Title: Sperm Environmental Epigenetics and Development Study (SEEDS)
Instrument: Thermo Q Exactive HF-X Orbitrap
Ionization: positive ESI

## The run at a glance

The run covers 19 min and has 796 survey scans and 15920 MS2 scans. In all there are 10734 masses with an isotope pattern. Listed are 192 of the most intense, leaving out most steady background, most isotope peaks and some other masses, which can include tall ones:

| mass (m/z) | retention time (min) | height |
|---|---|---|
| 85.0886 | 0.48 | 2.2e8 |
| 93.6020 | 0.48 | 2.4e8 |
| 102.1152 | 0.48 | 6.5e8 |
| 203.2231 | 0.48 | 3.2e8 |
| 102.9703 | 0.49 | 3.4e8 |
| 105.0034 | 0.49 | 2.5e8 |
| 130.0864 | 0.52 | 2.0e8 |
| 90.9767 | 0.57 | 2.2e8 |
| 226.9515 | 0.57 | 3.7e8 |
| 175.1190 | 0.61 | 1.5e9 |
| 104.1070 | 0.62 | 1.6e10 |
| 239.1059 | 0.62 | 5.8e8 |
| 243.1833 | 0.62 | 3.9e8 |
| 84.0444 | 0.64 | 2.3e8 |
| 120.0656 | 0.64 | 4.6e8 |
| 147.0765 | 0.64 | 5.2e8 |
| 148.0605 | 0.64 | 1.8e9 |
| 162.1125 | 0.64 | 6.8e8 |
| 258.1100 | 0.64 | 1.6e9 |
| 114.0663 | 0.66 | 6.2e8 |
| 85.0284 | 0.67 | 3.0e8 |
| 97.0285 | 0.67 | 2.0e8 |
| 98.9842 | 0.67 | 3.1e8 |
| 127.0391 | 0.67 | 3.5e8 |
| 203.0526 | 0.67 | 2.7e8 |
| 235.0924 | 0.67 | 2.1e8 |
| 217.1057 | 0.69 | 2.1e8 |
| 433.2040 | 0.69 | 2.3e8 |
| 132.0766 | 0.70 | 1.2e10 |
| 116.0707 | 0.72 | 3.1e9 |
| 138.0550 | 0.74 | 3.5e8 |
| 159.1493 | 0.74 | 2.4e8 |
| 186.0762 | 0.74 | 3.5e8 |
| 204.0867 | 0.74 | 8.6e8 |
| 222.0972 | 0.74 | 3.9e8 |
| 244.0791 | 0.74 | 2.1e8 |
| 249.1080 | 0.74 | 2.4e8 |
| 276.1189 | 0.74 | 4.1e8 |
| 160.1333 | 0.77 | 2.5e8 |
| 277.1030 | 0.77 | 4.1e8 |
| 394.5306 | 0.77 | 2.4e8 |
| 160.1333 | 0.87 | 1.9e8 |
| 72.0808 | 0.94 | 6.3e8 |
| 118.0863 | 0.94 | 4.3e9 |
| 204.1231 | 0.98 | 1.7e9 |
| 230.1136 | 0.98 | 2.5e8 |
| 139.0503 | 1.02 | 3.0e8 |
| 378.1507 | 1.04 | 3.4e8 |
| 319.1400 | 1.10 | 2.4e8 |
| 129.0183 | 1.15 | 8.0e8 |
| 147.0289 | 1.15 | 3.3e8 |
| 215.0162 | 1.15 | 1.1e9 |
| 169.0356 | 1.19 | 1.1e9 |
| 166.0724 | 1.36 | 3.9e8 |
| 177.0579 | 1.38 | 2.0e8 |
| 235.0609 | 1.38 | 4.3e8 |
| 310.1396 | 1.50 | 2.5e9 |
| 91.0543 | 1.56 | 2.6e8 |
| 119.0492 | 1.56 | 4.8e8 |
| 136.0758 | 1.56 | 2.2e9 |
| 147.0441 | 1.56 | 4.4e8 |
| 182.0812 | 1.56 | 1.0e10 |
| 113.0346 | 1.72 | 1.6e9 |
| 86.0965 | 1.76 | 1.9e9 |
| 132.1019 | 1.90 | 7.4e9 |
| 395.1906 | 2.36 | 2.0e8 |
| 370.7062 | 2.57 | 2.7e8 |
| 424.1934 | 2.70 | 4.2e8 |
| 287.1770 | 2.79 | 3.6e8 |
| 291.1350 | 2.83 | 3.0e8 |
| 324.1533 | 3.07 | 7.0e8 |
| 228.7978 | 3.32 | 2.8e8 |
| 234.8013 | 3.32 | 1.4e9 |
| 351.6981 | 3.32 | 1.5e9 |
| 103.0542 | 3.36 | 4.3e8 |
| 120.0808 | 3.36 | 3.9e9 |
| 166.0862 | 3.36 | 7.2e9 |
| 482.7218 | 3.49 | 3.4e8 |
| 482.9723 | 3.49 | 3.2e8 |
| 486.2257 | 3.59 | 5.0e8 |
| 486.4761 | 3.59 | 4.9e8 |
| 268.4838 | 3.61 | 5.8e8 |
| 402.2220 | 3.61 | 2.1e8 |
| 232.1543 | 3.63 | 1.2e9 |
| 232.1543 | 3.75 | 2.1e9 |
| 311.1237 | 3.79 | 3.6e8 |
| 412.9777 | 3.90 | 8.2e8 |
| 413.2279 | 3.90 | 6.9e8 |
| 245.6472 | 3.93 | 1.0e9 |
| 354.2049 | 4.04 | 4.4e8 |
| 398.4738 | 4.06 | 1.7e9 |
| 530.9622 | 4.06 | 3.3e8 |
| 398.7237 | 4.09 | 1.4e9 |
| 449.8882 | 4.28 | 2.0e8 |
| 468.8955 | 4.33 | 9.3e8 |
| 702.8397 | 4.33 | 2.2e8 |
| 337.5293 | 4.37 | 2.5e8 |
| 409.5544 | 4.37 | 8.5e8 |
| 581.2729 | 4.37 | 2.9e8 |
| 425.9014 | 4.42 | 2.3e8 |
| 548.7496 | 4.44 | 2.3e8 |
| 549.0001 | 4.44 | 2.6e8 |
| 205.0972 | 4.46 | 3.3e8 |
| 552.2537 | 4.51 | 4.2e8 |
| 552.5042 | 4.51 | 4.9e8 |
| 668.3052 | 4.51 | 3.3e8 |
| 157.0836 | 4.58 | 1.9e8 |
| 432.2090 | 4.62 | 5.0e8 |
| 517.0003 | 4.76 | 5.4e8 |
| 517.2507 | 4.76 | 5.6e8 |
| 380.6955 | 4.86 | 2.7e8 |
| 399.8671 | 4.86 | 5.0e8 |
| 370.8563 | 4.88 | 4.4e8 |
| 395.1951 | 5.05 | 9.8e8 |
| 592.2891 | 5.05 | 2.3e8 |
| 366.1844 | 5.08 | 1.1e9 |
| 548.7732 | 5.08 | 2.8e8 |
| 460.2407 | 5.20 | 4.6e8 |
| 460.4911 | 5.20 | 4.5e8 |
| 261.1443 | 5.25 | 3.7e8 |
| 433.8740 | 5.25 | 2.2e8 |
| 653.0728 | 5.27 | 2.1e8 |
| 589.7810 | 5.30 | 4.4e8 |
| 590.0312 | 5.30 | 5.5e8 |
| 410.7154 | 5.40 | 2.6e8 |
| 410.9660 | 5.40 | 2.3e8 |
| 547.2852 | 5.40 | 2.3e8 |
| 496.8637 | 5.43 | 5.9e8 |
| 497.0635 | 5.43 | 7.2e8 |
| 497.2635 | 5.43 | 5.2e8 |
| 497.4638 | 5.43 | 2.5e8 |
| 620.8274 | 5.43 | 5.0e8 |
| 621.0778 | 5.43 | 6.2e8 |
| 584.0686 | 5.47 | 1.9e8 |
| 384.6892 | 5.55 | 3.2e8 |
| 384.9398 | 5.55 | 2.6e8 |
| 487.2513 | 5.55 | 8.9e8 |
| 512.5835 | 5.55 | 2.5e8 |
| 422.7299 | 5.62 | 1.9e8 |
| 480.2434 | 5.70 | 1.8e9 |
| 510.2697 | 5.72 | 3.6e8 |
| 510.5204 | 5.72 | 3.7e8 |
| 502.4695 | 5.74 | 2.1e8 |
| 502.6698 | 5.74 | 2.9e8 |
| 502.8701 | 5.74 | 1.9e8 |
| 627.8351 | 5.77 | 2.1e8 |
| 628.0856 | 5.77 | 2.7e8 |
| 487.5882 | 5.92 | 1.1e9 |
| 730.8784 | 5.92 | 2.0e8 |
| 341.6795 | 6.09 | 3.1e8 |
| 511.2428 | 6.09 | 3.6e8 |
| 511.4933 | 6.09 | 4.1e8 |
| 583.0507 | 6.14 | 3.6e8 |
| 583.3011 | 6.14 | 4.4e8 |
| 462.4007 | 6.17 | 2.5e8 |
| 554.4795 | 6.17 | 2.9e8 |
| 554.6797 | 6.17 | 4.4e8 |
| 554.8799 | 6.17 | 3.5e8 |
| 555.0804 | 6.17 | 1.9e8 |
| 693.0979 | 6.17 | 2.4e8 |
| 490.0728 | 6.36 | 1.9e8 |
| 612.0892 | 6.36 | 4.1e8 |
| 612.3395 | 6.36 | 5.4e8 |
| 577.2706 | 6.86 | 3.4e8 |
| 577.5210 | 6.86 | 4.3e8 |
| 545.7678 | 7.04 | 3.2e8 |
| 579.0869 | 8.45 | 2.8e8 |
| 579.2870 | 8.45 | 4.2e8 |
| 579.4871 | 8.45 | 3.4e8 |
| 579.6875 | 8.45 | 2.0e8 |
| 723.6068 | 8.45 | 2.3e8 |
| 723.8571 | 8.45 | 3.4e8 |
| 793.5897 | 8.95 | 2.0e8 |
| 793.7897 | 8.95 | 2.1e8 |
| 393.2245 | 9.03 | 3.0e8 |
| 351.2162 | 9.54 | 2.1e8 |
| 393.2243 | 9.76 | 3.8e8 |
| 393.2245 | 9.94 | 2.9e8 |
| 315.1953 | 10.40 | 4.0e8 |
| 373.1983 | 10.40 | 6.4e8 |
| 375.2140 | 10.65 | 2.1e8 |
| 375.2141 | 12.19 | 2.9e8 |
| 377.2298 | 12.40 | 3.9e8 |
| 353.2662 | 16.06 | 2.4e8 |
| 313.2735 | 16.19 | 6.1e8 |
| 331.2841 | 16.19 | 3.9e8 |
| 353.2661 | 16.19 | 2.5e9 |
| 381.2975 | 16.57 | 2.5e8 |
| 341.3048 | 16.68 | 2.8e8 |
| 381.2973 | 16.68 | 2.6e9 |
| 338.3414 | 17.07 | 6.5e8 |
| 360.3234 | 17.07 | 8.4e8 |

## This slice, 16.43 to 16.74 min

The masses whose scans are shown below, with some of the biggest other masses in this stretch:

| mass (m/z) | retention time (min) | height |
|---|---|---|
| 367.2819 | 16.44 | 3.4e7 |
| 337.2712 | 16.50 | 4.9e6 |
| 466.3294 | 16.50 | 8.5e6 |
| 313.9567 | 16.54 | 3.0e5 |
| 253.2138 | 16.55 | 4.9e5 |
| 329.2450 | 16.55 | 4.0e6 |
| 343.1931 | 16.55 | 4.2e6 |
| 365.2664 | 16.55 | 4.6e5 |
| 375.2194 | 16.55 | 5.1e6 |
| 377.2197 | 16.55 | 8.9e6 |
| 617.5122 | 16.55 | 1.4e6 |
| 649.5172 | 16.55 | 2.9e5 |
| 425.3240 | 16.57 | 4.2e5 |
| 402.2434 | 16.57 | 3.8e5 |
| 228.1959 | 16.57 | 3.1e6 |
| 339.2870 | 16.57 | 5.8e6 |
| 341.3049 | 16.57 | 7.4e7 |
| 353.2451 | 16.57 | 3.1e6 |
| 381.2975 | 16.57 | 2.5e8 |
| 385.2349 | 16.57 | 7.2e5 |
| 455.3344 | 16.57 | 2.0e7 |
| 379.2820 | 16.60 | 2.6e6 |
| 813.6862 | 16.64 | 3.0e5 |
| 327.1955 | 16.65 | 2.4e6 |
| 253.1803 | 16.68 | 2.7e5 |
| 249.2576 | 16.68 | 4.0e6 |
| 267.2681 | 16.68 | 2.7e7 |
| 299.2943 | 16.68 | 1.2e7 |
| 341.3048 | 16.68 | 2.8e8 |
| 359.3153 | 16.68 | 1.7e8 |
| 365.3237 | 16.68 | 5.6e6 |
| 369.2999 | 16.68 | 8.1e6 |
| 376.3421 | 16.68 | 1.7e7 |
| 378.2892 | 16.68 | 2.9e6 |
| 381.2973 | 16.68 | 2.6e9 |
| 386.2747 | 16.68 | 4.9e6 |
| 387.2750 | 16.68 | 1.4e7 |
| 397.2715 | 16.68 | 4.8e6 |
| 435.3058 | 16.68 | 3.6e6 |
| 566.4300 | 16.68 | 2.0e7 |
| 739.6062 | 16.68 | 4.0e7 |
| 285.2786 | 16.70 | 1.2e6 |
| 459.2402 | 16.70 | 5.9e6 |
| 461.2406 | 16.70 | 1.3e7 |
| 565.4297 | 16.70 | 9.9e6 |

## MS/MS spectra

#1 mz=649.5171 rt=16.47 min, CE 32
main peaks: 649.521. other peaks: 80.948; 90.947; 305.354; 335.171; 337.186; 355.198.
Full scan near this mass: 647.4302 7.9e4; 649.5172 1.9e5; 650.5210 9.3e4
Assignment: Best ion formula, uncertain: C41H70NaO4+. This ion alone may not settle the call.

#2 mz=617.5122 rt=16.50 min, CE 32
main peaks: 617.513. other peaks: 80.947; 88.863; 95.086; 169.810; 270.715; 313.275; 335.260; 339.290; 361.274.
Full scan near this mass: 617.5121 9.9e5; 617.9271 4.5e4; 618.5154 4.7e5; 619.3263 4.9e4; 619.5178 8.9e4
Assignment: Best ion formula, uncertain: C37H70NaO5+. This scan alone may not settle the call.

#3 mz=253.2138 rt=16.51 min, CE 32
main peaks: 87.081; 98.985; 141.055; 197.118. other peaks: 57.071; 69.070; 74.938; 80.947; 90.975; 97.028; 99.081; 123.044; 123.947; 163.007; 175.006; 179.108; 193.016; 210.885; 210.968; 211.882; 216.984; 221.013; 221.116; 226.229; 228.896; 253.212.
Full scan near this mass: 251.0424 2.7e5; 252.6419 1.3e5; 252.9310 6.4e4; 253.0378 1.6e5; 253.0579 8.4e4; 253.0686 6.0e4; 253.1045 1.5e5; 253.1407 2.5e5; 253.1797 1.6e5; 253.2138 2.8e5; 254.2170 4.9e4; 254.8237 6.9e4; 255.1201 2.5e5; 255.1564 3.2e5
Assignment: Small ions: 87.081 C5H11O+. The spectrum may be mixed.

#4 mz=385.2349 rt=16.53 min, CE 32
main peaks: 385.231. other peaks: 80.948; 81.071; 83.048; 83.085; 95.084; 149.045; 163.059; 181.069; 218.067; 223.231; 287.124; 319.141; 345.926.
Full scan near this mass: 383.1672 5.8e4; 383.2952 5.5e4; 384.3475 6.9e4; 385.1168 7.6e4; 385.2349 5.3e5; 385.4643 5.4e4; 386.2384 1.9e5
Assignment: Small ions: 149.045 C5H9O5+, 83.085 C6H11+.

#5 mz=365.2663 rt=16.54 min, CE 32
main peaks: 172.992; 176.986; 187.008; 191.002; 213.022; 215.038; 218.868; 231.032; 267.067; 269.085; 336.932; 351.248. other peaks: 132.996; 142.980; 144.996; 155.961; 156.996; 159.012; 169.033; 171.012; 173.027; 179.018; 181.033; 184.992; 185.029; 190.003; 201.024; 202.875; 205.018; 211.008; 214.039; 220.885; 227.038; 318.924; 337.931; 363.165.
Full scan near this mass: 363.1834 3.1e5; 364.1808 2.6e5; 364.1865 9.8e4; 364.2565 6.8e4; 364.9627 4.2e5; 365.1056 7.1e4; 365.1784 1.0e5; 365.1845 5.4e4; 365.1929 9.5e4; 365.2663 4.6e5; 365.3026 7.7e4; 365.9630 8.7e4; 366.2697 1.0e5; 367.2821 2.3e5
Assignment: Unknown. The spectrum may be mixed.

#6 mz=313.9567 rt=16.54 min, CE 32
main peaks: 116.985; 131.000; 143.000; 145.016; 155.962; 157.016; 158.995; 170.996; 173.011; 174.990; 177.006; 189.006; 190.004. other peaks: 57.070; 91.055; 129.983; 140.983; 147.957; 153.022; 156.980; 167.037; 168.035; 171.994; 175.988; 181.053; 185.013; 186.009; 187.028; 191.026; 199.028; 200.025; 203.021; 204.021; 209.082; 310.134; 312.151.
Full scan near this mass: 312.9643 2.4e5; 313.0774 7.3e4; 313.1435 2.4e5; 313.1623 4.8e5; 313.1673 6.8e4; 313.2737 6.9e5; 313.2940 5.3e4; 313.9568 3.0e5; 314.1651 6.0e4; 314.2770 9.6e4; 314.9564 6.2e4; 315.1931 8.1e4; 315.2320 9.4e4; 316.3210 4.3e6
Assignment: Small ions: 91.055 C7H7+, 57.070 C4H9+. The spectrum may be mixed.

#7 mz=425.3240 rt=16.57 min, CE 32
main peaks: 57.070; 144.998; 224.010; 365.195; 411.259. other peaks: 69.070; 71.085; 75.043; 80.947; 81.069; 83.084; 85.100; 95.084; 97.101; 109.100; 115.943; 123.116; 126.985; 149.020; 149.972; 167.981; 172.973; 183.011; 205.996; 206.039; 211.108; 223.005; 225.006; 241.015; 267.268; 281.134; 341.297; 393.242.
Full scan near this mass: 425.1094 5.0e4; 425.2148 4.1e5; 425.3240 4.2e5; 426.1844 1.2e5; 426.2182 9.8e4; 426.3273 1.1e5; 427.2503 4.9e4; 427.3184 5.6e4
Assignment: Small ions: 69.070 C5H9+, 57.070 C4H9+. The spectrum may be mixed.

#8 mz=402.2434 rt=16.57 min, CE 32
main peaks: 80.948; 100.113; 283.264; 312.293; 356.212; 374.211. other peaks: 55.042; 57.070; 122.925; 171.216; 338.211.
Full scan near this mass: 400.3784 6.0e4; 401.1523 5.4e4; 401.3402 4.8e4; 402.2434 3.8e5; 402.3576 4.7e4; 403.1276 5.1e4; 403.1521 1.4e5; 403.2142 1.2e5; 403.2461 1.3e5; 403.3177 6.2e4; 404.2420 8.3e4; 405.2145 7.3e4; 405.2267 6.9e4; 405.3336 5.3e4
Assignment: Neutral losses: C2H4 to 374.211. Small ions: 100.113 C6H14N+, 57.070 C4H9+.

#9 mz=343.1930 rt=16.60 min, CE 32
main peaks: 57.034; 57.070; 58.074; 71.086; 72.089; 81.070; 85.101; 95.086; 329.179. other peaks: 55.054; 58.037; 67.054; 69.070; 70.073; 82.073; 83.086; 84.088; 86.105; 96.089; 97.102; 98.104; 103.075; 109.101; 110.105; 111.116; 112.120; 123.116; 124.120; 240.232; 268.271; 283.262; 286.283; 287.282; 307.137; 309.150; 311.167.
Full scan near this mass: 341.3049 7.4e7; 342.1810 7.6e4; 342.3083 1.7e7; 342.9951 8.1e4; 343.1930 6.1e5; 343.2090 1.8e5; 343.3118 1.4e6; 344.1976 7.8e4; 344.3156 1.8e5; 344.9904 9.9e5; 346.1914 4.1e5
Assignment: Small ions: 109.101 C8H13+, 97.102 C7H13+, 95.086 C7H11+, 85.101 C6H13+, 83.086 C6H11+, 81.070 C6H9+, 71.086 C5H11+, 69.070 C5H9+, 67.054 C5H7+, 57.070 C4H9+, 57.034 C3H5O+, 55.054 C4H7+. Ranked ion formulas (unconfirmed): C21H28ClN2+ 0.19. The spectrum may be mixed.

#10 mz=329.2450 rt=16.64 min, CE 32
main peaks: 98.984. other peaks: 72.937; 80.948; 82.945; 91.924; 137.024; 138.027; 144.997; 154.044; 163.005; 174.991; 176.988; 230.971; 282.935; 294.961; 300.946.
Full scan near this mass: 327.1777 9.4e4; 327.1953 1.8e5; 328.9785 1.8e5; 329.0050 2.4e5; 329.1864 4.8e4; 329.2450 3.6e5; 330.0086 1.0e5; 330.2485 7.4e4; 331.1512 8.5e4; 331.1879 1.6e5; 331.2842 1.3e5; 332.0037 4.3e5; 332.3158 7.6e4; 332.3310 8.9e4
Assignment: The ion is C20H34NaO2+. This ion alone may not settle the call. Confidence 0.97.

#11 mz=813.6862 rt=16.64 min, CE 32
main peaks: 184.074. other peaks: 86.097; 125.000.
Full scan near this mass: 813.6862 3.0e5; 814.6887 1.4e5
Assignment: Level 3: SM 42:2;O2 | C47H93N2O6P | [M+H]+.
Peak assignments:
  184.074 = C5H15NO4P+
  125.000 = C2H6O4P+
  86.097 = C5H12N+

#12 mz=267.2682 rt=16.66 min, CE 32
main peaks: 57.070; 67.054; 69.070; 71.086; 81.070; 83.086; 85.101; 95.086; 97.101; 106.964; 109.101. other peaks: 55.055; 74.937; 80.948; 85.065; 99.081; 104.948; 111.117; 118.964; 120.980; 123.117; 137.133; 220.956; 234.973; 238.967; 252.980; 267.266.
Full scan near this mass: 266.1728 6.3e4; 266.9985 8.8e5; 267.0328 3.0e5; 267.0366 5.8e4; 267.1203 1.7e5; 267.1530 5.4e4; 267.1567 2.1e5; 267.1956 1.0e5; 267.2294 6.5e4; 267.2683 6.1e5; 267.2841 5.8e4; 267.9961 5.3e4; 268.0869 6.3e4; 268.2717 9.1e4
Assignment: The ion is C18H35O+. Confidence 1.00. Likely class: Fatty Acyls.
Peak assignments:
  267.266 = C18H35O+ precursor
  137.133 = C10H17+
  123.117 = C9H15+
  111.117 = C8H15+
  109.101 = C8H13+
  97.101 = C7H13+
  95.086 = C7H11+
  85.101 = C6H13+
  83.086 = C6H11+
  81.070 = C6H9+
  71.086 = C5H11+
  69.070 = C5H9+
  67.054 = C5H7+
  57.070 = C4H9+
  55.055 = C4H7+

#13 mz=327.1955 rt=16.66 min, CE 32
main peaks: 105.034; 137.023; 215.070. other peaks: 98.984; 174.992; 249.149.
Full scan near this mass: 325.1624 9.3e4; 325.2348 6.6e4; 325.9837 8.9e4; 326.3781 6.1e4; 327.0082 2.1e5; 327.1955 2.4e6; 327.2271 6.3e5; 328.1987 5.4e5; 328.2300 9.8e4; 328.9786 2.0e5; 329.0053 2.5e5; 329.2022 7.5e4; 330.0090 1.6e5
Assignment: Ranked ion formulas (unconfirmed): C21H27O3+ 0.91. Under C21H27O3+: assigned product ions: 249.149 C15H21O3+, 215.070 C13H11O3+, 137.023 C7H5O3+, 105.034 C7H5O+. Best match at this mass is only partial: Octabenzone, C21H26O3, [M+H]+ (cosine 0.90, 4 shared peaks).

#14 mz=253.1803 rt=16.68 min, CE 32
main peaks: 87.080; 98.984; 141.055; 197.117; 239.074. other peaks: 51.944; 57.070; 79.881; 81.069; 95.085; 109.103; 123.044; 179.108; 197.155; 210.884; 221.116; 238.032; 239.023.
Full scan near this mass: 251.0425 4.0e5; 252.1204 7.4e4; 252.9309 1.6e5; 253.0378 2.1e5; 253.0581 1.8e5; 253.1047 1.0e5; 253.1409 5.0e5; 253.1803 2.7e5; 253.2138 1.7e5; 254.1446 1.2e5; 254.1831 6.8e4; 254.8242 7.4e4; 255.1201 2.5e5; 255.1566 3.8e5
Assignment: Best ion formula, uncertain: C15H25O3+. Confidence 0.79. The spectrum may be mixed.
Peak assignments:
  197.117 = C11H17O3+ (loss of C4H8)
  141.055 = C7H9O3+
  123.044 = C7H7O2+
  95.085 = C7H11+
  87.080 = C5H11O+
  81.069 = C6H9+
  57.070 = C4H9+

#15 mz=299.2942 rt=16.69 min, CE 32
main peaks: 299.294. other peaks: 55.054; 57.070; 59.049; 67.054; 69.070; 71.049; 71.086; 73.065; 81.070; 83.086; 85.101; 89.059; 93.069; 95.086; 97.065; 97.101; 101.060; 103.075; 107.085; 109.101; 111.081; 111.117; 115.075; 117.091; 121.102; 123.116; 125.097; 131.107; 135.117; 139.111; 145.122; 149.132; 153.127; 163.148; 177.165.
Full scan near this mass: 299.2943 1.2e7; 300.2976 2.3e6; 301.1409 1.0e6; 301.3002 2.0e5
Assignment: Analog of Methyl hexadecanoate (CCCCCCCCCCCCCCCC(=O)OC); mass difference +28.0313, +C2H4. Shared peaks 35, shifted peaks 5. That gives C19H38O2 ([M+H]+). Suggests C2H4 more (chain two carbons longer, or two methyls). The link is tentative.
Peak assignments:
  299.294 = C19H39O2+ precursor
  163.148 = C12H19+
  153.127 = C10H17O+
  149.132 = C11H17+
  145.122 = C8H17O2+
  139.111 = C9H15O+
  135.117 = C10H15+
  131.107 = C7H15O2+
  125.097 = C8H13O+
  123.116 = C9H15+
  121.102 = C9H13+
  117.091 = C6H13O2+
  115.075 = C6H11O2+
  111.117 = C8H15+
  111.081 = C7H11O+
  109.101 = C8H13+
  107.085 = C8H11+
  103.075 = C5H11O2+
  101.060 = C5H9O2+
  97.101 = C7H13+
  97.065 = C6H9O+
  95.086 = C7H11+
  93.069 = C7H9+
  85.101 = C6H13+
  83.086 = C6H11+
  81.070 = C6H9+
  73.065 = C4H9O+
  71.086 = C5H11+
  71.049 = C4H7O+
  69.070 = C5H9+
  57.070 = C4H9+
  55.054 = C4H7+

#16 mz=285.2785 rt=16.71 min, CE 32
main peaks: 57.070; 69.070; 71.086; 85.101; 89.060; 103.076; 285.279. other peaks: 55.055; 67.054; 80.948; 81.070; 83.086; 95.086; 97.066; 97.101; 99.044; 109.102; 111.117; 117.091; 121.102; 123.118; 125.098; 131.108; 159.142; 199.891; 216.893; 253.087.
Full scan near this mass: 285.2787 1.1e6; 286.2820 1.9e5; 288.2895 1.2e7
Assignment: Tentatively stearic acid, CCCCCCCCCCCCCCCCCC(=O)O or a related isomer (C18H36O2, [M+H]+). Confidence 0.51. Likely class: Fatty Acyls.
Peak assignments:
  285.279 = C18H37O2+ precursor
  123.118 = C9H15+
  121.102 = C9H13+
  117.091 = C6H13O2+
  111.117 = C8H15+
  109.102 = C8H13+
  103.076 = C5H11O2+
  97.101 = C7H13+
  97.066 = C6H9O+
  95.086 = C7H11+
  85.101 = C6H13+
  83.086 = C6H11+
  81.070 = C6H9+
  71.086 = C5H11+
  69.070 = C5H9+
  67.054 = C5H7+
  57.070 = C4H9+
  55.055 = C4H7+

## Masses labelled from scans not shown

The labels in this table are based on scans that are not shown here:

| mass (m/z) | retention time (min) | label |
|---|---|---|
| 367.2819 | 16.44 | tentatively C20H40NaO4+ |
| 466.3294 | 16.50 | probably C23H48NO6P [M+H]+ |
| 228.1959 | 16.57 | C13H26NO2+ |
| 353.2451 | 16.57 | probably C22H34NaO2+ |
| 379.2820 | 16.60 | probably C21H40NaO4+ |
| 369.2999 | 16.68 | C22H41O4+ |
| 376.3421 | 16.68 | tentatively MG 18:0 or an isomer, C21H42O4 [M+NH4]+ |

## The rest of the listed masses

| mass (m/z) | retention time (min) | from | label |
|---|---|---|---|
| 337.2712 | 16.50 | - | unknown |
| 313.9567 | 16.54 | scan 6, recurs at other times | unknown (perhaps background, or a peak's tail) |
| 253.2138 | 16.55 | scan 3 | unknown |
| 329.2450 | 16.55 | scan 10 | probably C20H34NaO2+ |
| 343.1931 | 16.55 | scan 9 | unknown |
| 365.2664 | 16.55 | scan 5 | unknown |
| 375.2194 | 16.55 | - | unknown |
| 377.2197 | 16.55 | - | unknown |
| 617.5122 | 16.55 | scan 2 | tentatively C37H70NaO5+ |
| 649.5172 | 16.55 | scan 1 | tentatively C41H70NaO4+ |
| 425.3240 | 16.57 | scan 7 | unknown |
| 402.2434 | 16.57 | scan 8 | unknown |
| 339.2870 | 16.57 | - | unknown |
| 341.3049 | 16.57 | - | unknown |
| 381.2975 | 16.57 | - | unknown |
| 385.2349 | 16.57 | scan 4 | unknown |
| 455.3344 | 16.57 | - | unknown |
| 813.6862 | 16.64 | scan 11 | SM 42:2;O2, C47H93N2O6P [M+H]+ |
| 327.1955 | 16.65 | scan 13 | unknown |
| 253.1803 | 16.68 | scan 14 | tentatively C15H25O3+ (the spectrum may be mixed) |
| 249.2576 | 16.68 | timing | probably [M+H-2H2O]+ of the molecule that gives 285.2786 (tentatively stearic acid or an isomer) |
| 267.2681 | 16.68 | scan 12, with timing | probably [M+H-H2O]+ of the molecule that gives 285.2786 (tentatively stearic acid or an isomer) |
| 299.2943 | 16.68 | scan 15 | probably C19H38O2 [M+H]+ |
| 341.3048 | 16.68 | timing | probably [M+H-H2O]+ of the molecule that gives 376.3421 (tentatively MG 18:0 or an isomer) |
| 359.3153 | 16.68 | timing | probably [M+H]+ of the molecule that gives 376.3421 (tentatively MG 18:0 or an isomer) |
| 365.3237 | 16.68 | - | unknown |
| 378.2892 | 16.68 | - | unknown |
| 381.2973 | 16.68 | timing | probably [M+Na]+ of the molecule that gives 376.3421 (tentatively MG 18:0 or an isomer) |
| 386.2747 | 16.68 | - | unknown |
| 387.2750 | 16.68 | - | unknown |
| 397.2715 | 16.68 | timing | probably [M+K]+ of the molecule that gives 376.3421 (tentatively MG 18:0 or an isomer) |
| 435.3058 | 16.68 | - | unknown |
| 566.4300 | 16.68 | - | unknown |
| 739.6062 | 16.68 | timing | probably [2M+Na]+ of the molecule that gives 376.3421 (tentatively MG 18:0 or an isomer) |
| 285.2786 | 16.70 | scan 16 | tentatively stearic acid or an isomer, C18H36O2 [M+H]+ |
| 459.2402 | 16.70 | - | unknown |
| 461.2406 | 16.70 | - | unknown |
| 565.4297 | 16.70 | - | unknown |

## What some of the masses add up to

- At 16.68 min, 6 masses probably come from one molecule, tentatively MG 18:0 or an isomer (C21H42O4): 376.3421 [M+NH4]+, 359.3153 [M+H]+, 381.2973 [M+Na]+, 397.2715 [M+K]+, 341.3048 [M+H-H2O]+ and 739.6062 [2M+Na]+.
- At 16.70 min, 3 masses probably come from one molecule, tentatively stearic acid or an isomer (C18H36O2): 285.2786 [M+H]+, 267.2681 [M+H-H2O]+ and 249.2576 [M+H-2H2O]+.